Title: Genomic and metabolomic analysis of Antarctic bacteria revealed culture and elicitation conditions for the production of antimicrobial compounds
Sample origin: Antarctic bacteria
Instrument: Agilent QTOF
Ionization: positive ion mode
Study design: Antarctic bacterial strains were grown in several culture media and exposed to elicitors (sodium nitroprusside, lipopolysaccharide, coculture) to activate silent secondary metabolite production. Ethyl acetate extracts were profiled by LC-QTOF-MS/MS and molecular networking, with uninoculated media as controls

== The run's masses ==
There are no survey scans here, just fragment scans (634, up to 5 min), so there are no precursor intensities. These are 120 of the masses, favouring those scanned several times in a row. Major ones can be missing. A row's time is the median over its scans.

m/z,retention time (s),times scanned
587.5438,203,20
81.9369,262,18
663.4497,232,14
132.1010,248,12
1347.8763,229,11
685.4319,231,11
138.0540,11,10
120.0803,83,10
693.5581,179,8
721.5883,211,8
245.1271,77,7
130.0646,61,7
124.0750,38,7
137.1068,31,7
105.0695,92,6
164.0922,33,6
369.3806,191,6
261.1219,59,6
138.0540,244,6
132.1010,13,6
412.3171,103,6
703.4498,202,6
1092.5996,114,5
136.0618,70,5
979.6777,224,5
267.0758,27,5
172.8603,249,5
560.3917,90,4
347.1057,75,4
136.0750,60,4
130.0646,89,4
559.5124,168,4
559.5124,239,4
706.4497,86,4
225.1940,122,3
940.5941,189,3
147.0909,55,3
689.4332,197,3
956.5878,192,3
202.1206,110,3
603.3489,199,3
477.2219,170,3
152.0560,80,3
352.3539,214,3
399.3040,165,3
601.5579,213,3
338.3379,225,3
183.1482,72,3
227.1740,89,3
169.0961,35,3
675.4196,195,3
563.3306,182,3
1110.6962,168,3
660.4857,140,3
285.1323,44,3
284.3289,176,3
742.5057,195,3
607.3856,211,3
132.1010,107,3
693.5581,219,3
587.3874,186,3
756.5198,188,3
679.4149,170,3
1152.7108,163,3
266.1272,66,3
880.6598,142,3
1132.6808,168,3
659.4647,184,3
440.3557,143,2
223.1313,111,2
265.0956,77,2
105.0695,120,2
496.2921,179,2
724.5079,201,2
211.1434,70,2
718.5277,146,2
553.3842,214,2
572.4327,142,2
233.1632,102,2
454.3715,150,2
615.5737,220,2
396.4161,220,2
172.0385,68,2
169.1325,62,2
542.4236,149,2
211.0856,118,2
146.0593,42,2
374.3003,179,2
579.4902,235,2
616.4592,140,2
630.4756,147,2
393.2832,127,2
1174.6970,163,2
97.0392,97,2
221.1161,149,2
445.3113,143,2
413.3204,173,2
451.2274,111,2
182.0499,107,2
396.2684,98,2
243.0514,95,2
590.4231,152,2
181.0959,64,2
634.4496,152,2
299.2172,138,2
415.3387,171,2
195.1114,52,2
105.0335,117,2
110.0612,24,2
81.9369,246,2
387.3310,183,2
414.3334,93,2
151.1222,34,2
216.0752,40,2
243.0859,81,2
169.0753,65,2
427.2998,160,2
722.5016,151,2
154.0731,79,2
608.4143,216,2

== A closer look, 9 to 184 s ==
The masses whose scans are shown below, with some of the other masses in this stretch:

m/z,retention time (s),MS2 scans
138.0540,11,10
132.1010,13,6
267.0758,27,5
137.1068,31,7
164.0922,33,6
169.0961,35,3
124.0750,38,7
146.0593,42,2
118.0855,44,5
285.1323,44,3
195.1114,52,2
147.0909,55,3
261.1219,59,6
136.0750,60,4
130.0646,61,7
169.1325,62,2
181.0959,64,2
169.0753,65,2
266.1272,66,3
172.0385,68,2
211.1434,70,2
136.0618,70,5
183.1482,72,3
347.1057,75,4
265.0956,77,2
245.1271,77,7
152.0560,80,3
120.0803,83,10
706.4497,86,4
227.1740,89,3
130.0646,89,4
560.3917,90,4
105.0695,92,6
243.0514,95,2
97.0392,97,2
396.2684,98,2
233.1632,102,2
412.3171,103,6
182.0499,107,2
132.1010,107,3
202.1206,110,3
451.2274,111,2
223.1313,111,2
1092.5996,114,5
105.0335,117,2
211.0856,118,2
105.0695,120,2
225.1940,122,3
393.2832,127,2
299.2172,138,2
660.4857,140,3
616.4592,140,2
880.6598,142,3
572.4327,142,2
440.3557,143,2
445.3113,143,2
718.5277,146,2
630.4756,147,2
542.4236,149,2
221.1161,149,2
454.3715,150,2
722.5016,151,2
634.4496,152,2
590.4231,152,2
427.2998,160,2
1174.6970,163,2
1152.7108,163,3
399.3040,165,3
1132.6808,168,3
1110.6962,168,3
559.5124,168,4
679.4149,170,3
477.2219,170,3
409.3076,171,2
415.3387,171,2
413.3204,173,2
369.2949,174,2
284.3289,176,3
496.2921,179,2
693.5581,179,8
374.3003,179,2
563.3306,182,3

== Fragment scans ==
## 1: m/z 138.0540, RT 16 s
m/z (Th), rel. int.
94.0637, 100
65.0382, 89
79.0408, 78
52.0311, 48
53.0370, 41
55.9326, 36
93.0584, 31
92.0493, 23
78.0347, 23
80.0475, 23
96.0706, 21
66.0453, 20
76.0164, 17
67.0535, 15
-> Ion formula C7H8NO2+; adduct and structure open. Confidence 1.00. Class: Pyridines and derivatives.
Peaks: 53.0370 C4H5+ (loss of C3H3NO2); 65.0382 C5H5+ (loss of C2H3NO2); 67.0535 C5H7+ (loss of C2HNO2); 78.0347 C5H4N+ (loss of C2H4O2); 92.0493 C6H6N+ (loss of CH2O2); 94.0637 C6H8N+ (loss of CO2)

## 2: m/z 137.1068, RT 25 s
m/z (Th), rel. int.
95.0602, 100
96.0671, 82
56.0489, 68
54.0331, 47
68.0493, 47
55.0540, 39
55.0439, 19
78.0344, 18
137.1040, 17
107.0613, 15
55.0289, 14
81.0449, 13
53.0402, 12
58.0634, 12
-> C8H13N2+; most likely C8H12N2 as [M+H]+. No structure assigned. Confidence 0.83.
Peaks: 54.0331 C3H4N+ (loss of C5H9N); 55.0289 C2H3N2+ (loss of C6H10); 55.0540 C4H7+ (loss of C4H6N2); 56.0489 C3H6N+ (loss of C5H7N); 58.0634 C3H8N+ (loss of C5H5N); 68.0493 C4H6N+ (loss of C4H7N); 78.0344 C5H4N+ (loss of C3H9N); 81.0449 C4H5N2+ (loss of C4H8); 95.0602 C5H7N2+ (loss of C3H6); 107.0613 C6H7N2+ (loss of C2H6)

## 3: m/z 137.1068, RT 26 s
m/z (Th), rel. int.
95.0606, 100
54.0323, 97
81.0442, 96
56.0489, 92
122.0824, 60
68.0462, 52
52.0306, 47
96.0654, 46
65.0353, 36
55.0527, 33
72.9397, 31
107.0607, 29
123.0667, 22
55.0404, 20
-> C8H13N2+; most likely C8H12N2 as [M+H]+. No structure assigned. Confidence 0.83.
Peaks: 54.0323 C3H4N+ (loss of C5H9N); 55.0527 C4H7+ (loss of C4H6N2); 56.0489 C3H6N+ (loss of C5H7N); 81.0442 C4H5N2+ (loss of C4H8); 95.0606 C5H7N2+ (loss of C3H6); 107.0607 C6H7N2+ (loss of C2H6)

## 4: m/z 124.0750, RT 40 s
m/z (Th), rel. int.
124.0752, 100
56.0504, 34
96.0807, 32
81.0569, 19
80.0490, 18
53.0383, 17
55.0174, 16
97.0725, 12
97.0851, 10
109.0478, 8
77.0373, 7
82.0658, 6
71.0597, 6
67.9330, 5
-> C7H10NO+; most likely C7H9NO as [M+H]+. No structure assigned. Confidence 0.90.
Peaks: 53.0383 C4H5+ (loss of C3H5NO); 55.0174 C3H3O+ (loss of C4H7N); 56.0504 C3H6N+ (loss of C4H4O); 77.0373 C6H5+ (loss of CH5NO); 80.0490 C5H6N+ (loss of C2H4O); 82.0658 C5H8N+ (loss of C2H2O); 96.0807 C6H10N+ (loss of CO); 124.0752 C7H10NO+ precursor
Possible structures for C7H9NO [M+H]+ (probability): 2,6-dimethyl-1H-pyridin-4-one, Cc1cc(=O)cc(C)[nH]1: 20%; something else: 80%

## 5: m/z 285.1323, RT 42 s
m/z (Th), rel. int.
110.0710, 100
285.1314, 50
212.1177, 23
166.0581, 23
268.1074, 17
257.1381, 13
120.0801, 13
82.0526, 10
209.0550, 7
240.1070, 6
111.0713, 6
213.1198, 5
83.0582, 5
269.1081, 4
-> Ion formula C15H17N4O2+; adduct and structure open. Confidence 1.00. Class: Carboxylic acids and derivatives.
Peaks: 110.0710 C5H8N3+; 120.0801 C8H10N+; 212.1177 C13H14N3+ (loss of C2H3NO2); 257.1381 C14H17N4O+ (loss of CO); 268.1074 C15H14N3O2+ (loss of NH3); 285.1314 C15H17N4O2+ precursor
Possible structures (probability): CYCLO(-HIS-PHE), O=C1NC(Cc2cnc[nH]2)C(=O)NC1Cc1ccccc1 as [M+H]+: 49%; Phe-his, NC(Cc1ccccc1)C(=O)NC(Cc1cnc[nH]1)C(=O)O as [M+H-H2O]+: 14%; something else: 37%

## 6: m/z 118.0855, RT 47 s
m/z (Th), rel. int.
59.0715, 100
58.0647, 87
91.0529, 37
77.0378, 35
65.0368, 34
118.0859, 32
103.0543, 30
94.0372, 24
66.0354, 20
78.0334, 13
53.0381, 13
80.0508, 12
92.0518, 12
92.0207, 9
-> Ion formula C5H12NO2+; adduct and structure open. Confidence 0.95.
Peaks: 53.0381 C4H5+; 58.0647 C3H8N+ (loss of C2H4O2); 65.0368 C5H5+ (loss of 2 H2O + NH3); 118.0859 C5H12NO2+ precursor

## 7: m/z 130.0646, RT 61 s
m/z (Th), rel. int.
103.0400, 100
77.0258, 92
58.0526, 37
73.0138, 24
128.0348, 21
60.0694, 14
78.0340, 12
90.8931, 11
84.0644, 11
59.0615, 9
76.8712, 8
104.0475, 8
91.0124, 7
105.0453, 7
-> C9H8N+; most likely C9H7N as [M+H]+. No structure assigned. Confidence 0.93.
Peaks: 78.0340 C5H4N+ (loss of C4H4); 104.0475 C7H6N+ (loss of C2H2)
Possible structures for C9H7N [M+H]+ (probability): Quinoline, c1ccc2ncccc2c1: 33%; Isoquinoline, c1ccc2cnccc2c1: 7%; something else: 60%

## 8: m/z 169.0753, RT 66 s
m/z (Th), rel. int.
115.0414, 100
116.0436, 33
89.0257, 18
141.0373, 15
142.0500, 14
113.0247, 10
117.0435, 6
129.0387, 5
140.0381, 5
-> C11H9N2+; most likely C11H8N2 as [M+H]+. No structure assigned. Confidence 0.97.
Possible structures for C11H8N2 [M+H]+ (probability): Norharman, c1ccc2c(c1)[nH]c1cnccc12: 38%; 5-Carboline, c1ccc2c(c1)[nH]c1ccncc12: 5%; Carboline, c1ccc2c(c1)[nH]c1ncccc12: 4%; N#CC1C2=CC=NC2=CC2=CCC21: 3%; something else: 50%

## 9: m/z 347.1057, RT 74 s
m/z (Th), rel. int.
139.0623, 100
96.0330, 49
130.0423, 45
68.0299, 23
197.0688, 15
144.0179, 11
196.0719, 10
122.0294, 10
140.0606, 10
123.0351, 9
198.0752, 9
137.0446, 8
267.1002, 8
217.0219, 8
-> Best ion formula, uncertain: C20H16ClN4+. This scan alone may not settle the call. Some main peaks are unassigned, so the spectrum may be mixed.

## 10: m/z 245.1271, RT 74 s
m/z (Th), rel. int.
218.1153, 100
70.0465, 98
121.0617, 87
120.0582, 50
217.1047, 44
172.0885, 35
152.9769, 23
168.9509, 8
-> Ion formula C14H17N2O2+; adduct and structure open. This scan alone may not settle the call.

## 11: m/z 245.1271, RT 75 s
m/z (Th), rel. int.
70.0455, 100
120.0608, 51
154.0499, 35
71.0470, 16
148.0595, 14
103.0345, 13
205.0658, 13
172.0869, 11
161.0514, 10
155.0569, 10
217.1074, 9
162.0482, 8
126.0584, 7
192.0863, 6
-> Best ion formula, uncertain: C14H17N2O2+. This scan alone may not settle the call. Some main peaks are unassigned, so the spectrum may be mixed.

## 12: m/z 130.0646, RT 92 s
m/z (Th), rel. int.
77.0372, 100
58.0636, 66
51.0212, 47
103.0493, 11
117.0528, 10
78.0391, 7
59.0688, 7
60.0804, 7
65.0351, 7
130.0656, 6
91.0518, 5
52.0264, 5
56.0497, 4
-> Ion formula C9H8N+; adduct and structure open. Confidence 1.00.
Peaks: 51.0212 C4H3+ (loss of C5H5N); 77.0372 C6H5+ (loss of C3H3N); 130.0656 C9H8N+ precursor

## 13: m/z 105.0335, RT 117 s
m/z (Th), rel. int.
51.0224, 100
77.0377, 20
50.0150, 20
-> Best ion formula, uncertain: C7H5O+. Confidence 0.85.
Peaks: 51.0224 C4H3+ (loss of C3H2O); 77.0377 C6H5+ (loss of CO)
Possible structures for C7H4O [M+H]+ (probability): bicyclo[4.1.0]hepta-1,3,5-trien-7-one, O=c1c2ccccc12: 15%; C#CC=CC#CC=O (in silico): 6%; bicyclo[2.2.0]hexa-1(4),2,5-triene-2-carbaldehyde, O=Cc1cc2ccc1=2: 3%; something else: 76%

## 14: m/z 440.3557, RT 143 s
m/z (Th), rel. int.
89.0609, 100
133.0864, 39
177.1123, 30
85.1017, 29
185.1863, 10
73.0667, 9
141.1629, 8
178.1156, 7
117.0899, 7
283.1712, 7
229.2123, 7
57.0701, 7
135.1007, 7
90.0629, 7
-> C22H50NO7+; most likely C22H46O7 as [M+NH4]+. No structure assigned. Confidence 0.96. Class: Organooxygen compounds.
Peaks: 57.0701 C4H9+; 85.1017 C6H13+; 89.0609 C4H9O2+; 117.0899 C6H13O2+; 133.0864 C6H13O3+; 135.1007 C6H15O3+; 141.1629 C10H21+; 177.1123 C8H17O4+
Possible structures for C22H46O7 [M+NH4]+ (probability): CCCCCCCCCCOCCOCCOCCOCCOCCOCCO: 45%; CC(C)CCCCCCCOCCOCCOCCOCCOCCOCCO: 6%; something else: 49%

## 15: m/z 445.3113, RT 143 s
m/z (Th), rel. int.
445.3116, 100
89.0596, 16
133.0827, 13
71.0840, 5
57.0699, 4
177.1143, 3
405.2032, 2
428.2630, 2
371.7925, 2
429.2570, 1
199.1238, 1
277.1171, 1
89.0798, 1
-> Elutes with scan 14, and together they fit one molecule, C22H46O7, as [M+NH4]+ there and [M+Na]+ here. So this ion is probably C22H46NaO7+.
Peaks: 57.0699 C4H9+; 71.0840 C5H11+; 89.0596 C4H9O2+; 445.3116 C22H46NaO7+ precursor

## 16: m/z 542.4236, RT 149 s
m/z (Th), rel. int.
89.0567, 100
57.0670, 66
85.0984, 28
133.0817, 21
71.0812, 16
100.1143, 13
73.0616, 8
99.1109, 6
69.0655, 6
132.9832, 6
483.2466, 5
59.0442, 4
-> Ion formula C27H60NO9+; adduct and structure open. This scan alone may not settle the call. Some main peaks are unassigned, so the spectrum may be mixed.

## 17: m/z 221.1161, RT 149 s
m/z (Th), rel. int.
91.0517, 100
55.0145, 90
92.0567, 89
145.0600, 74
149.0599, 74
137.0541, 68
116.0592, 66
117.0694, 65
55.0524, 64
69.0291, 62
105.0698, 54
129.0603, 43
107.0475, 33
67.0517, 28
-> Ion formula C13H17O3+; adduct and structure open. This scan alone may not settle the call. Some main peaks are unassigned, so the spectrum may be mixed.

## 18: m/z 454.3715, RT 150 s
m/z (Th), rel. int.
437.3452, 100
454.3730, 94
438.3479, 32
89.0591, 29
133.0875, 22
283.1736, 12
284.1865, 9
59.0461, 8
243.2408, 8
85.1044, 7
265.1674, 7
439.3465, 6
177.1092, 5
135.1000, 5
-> Ion formula C23H52NO7+; adduct and structure open. Confidence 0.97. Class: Organooxygen compounds. This scan alone may not settle the call.
Peaks: 89.0591 C4H9O2+; 135.1000 C6H15O3+; 283.1736 C12H27O7+; 437.3452 C23H49O7+ (loss of NH3); 454.3730 C23H52NO7+ precursor

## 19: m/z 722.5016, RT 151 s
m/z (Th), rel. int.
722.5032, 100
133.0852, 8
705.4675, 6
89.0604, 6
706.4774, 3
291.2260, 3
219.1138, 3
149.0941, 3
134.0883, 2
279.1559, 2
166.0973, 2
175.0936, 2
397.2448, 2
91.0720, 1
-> Best ion formula, uncertain: C37H72NO12+. Confidence 0.50.
Peaks: 89.0604 C4H9O2+; 133.0852 C6H13O3+; 149.0941 C10H13O+; 279.1559 C16H23O4+; 706.4774 C36H68NO12+ (loss of CH4); 722.5032 C37H72NO12+ precursor

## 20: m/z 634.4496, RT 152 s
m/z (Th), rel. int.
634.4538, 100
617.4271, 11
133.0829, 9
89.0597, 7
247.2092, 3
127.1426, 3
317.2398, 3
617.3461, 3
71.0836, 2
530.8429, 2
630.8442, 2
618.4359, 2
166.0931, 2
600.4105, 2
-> [M+NH4]+ of C33H60O10; best candidate, uncertain: Nonoxynol-9, CCCCCCCCCc1ccc(OCCOCCOCCOCCOCCOCCOCCOCCOCCO)cc1.

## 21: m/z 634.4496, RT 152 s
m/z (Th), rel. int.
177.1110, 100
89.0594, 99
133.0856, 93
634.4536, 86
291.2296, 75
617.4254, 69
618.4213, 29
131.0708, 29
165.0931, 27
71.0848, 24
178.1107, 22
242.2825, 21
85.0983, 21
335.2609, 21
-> Ion formula C33H64NO10+; adduct and structure open. Confidence 1.00.
Peaks: 71.0848 C5H11+; 89.0594 C4H9O2+; 131.0708 C6H11O3+; 133.0856 C6H13O3+; 177.1110 C8H17O4+; 242.2825 C16H36N+; 291.2296 C19H31O2+; 617.4254 C33H61O10+ (loss of NH3); 618.4213 C32H60NO10+ (loss of CH4); 634.4536 C33H64NO10+ precursor

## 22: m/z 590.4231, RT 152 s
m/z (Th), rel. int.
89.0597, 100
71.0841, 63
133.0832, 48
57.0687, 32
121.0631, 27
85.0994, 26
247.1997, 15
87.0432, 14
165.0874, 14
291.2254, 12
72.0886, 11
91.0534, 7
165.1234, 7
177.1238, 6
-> Tentatively CCCCCCCCCc1ccc(OCCOCCOCCOCCOCCOCCOCCOCCO)cc1 or a related isomer (C31H56O9, [M+NH4]+). Confidence 0.52. Class: Phenol ethers.
Peaks: 57.0687 C4H9+; 71.0841 C5H11+; 85.0994 C6H13+; 87.0432 C4H7O2+; 91.0534 C7H7+; 121.0631 C8H9O+
Possible structures for C31H56O9 [M+NH4]+ (probability): CCCCCCCCCc1ccc(OCCOCCOCCOCCOCCOCCOCCOCCO)cc1: 42%; CCCCCCC(C)(C)c1ccc(OCCOCCOCCOCCOCCOCCOCCOCCO)cc1: 7%; CCC(C)CCC(CC)c1ccc(OCCOCCOCCOCCOCCOCCOCCOCCO)cc1: 3%; something else: 48%

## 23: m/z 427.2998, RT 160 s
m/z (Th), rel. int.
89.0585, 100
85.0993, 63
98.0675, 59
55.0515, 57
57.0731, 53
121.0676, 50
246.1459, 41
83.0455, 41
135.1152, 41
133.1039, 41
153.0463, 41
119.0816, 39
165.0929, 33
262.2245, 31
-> Low-mass fragments fit 89.0585 C4H9O2+, 85.0993 C6H13+. No confident formula. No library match.

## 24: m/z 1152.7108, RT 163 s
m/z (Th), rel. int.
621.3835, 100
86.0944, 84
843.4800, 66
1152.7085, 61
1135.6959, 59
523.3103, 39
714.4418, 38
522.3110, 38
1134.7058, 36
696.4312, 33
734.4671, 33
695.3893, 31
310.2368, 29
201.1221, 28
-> Neutral losses: H2O to 1134.7058. No confident formula. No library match.

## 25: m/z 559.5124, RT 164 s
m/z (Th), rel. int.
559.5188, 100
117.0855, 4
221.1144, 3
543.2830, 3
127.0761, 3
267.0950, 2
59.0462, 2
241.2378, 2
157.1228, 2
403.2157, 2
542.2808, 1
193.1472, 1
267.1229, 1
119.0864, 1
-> Ion formula C34H68N2NaO2+; adduct and structure open. Another ion of the same compound would help confirm this.

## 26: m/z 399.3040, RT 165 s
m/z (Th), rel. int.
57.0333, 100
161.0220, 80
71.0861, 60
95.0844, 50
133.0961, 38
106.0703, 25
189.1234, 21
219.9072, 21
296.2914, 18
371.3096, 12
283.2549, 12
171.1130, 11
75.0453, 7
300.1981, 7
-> Neutral losses: CO to 371.3096. Low-mass fragments fit 75.0453 C3H7O2+, 71.0861 C5H11+, 57.0333 C3H5O+. No confident formula. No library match.

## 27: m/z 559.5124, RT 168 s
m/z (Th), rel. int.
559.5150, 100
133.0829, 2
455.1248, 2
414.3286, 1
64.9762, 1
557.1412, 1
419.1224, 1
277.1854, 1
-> Best ion formula, uncertain: C34H68N2NaO2+. Another ion of the same compound would help confirm this.

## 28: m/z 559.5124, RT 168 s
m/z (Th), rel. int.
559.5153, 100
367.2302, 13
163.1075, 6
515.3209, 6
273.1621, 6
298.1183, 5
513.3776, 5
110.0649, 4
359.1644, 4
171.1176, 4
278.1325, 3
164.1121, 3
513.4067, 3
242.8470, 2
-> Best ion formula, uncertain: C34H68N2NaO2+. Another ion of the same compound would help confirm this.

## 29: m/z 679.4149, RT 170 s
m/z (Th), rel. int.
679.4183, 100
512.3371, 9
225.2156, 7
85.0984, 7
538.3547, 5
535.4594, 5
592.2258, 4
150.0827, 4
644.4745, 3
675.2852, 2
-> Best ion formula, uncertain: C39H60NaO8+. Another ion of the same compound would help confirm this.

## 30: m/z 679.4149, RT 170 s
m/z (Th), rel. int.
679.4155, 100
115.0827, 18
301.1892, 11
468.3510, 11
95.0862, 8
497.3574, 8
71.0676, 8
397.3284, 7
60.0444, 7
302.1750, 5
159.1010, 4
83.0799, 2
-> Best ion formula, uncertain: C39H60NaO8+. Another ion of the same compound would help confirm this. Confidence 0.87.
Peaks: 95.0862 C7H11+; 159.1010 C8H15O3+; 679.4155 C39H60NaO8+ precursor

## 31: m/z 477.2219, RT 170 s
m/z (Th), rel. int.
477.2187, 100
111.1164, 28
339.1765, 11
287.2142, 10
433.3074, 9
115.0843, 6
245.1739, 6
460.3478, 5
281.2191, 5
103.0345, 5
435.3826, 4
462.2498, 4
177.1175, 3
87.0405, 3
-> Ion formula C27H34NaO6+; adduct and structure open. This scan alone may not settle the call.

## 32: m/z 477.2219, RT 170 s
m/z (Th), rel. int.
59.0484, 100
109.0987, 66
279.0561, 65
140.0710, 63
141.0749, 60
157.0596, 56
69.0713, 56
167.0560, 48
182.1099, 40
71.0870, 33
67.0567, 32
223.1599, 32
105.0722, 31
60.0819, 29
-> Low-mass fragments fit 69.0713 C5H9+, 60.0819 C3H10N+, 59.0484 C3H7O+. No confident formula. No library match.

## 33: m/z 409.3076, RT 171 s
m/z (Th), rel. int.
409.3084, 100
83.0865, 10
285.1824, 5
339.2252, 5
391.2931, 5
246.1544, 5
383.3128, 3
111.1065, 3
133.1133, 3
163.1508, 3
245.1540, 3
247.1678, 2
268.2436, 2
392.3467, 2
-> Low-mass fragments fit 83.0865 C6H11+. Ranked ion formulas (unconfirmed): C23H41N2O4+, score 0.12. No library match.

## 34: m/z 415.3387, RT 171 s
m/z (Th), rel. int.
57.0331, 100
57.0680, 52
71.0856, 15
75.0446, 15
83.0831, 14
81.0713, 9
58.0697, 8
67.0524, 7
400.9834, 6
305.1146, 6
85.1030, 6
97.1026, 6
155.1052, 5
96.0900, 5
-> C24H47O5+; most likely C24H46O5 as [M+H]+. No structure assigned. Confidence 0.91. Class: Glycerolipids. This scan alone may not settle the call.
Peaks: 57.0331 C3H5O+; 67.0524 C5H7+; 71.0856 C5H11+; 75.0446 C3H7O2+; 155.1052 C9H15O2+

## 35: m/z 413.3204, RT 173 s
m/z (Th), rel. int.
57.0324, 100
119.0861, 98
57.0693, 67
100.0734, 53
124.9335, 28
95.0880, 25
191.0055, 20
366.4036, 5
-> Best ion formula, uncertain: C24H45O5+. This scan alone may not settle the call. Confidence 0.83.
Peaks: 57.0324 C3H5O+; 57.0693 C4H9+; 119.0861 C9H11+

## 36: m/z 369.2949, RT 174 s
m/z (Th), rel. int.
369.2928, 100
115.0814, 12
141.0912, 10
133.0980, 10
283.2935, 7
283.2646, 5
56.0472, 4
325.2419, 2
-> Likely siloxane background ion. This scan alone may not settle the call. Confidence 0.91.

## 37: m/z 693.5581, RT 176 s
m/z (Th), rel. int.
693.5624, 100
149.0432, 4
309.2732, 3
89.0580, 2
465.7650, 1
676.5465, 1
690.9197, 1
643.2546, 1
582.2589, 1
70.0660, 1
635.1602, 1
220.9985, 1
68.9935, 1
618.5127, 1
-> Low-mass fragments fit 89.0580 C4H9O2+, 70.0660 C4H8N+. No confident formula. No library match.

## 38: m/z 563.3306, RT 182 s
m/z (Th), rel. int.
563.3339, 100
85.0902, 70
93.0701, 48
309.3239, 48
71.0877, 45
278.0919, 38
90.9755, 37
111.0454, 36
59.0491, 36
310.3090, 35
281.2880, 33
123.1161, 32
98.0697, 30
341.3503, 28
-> Low-mass fragments fit 93.0701 C7H9+, 59.0491 C3H7O+. No confident formula. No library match.

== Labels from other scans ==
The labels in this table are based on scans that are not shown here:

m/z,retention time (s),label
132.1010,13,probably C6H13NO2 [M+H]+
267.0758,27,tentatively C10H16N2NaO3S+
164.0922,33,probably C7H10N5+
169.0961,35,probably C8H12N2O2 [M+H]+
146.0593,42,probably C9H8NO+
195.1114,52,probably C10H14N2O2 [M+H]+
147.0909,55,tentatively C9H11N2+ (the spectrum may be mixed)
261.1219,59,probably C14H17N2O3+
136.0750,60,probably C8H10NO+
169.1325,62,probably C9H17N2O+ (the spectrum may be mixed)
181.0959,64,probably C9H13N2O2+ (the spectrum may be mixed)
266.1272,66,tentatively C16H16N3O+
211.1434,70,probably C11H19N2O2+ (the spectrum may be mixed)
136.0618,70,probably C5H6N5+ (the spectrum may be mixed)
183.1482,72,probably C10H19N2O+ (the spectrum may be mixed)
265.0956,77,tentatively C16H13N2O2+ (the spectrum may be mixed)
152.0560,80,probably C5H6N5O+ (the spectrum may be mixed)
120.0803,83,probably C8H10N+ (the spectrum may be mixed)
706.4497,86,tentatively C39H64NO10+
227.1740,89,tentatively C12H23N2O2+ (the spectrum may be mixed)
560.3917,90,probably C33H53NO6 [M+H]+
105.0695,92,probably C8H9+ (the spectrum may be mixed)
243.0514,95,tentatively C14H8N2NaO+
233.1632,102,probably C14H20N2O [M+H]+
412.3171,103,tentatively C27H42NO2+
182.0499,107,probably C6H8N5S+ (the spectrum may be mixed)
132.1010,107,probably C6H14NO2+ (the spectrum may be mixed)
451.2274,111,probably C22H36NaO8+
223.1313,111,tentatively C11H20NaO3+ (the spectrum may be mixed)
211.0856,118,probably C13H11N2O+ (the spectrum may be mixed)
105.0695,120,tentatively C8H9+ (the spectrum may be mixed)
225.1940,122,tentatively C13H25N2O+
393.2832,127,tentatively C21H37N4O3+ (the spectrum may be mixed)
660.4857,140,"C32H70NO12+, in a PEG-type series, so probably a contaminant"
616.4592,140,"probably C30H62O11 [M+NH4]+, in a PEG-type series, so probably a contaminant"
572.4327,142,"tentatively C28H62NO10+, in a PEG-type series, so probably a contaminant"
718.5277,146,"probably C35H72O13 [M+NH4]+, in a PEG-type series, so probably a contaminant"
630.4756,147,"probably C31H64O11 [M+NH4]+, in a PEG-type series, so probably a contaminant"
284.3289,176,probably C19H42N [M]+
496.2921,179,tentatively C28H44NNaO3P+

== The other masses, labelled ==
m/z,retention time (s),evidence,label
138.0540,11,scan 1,C7H8NO2+
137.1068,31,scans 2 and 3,probably C8H12N2 [M+H]+
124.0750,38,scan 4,probably C7H9NO [M+H]+
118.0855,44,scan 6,C5H12NO2+
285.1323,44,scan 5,C15H17N4O2+
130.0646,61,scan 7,probably C9H7N [M+H]+
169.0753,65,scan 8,probably C11H8N2 [M+H]+
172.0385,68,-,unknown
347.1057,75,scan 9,tentatively C20H16ClN4+ (the spectrum may be mixed)
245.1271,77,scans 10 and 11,probably C14H17N2O2+
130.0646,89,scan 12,C9H8N+
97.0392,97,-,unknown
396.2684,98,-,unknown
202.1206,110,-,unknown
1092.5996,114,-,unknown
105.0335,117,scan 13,tentatively C7H5O+
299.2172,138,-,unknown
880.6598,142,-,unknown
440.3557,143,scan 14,probably C22H46O7 [M+NH4]+
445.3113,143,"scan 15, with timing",probably [M+Na]+ of the molecule that gives 440.3557 (C22H46O7)
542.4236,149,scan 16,"probably C27H60NO9+ (the spectrum may be mixed), in a PEG-type series, so probably a contaminant"
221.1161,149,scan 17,probably C13H17O3+ (the spectrum may be mixed)
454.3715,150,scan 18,probably C23H52NO7+
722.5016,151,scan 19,tentatively C37H72NO12+
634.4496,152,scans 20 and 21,"tentatively Nonoxynol-9, C33H60O10 [M+NH4]+, usually a lab contaminant"
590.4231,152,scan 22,"tentatively CCCCCCCCCc1ccc(OCCOCCOCCOCCOCCOCCOCCOCCO)cc1 or an isomer, C31H56O9 [M+NH4]+, usually a lab contaminant"
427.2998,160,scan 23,unknown
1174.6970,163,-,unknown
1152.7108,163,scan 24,unknown
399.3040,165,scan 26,unknown
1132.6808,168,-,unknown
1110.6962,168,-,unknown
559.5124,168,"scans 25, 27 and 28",probably C34H68N2NaO2+
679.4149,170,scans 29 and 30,tentatively C39H60NaO8+
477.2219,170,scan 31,probably C27H34NaO6+
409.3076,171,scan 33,unknown
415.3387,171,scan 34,probably C24H46O5 [M+H]+
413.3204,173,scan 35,tentatively C24H45O5+
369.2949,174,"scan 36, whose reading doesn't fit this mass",unknown
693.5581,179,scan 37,unknown
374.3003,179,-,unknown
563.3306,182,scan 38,unknown

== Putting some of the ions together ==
- At 143 s, 2 masses probably come from one molecule, C22H46O7: 440.3557 [M+NH4]+ and 445.3113 [M+Na]+.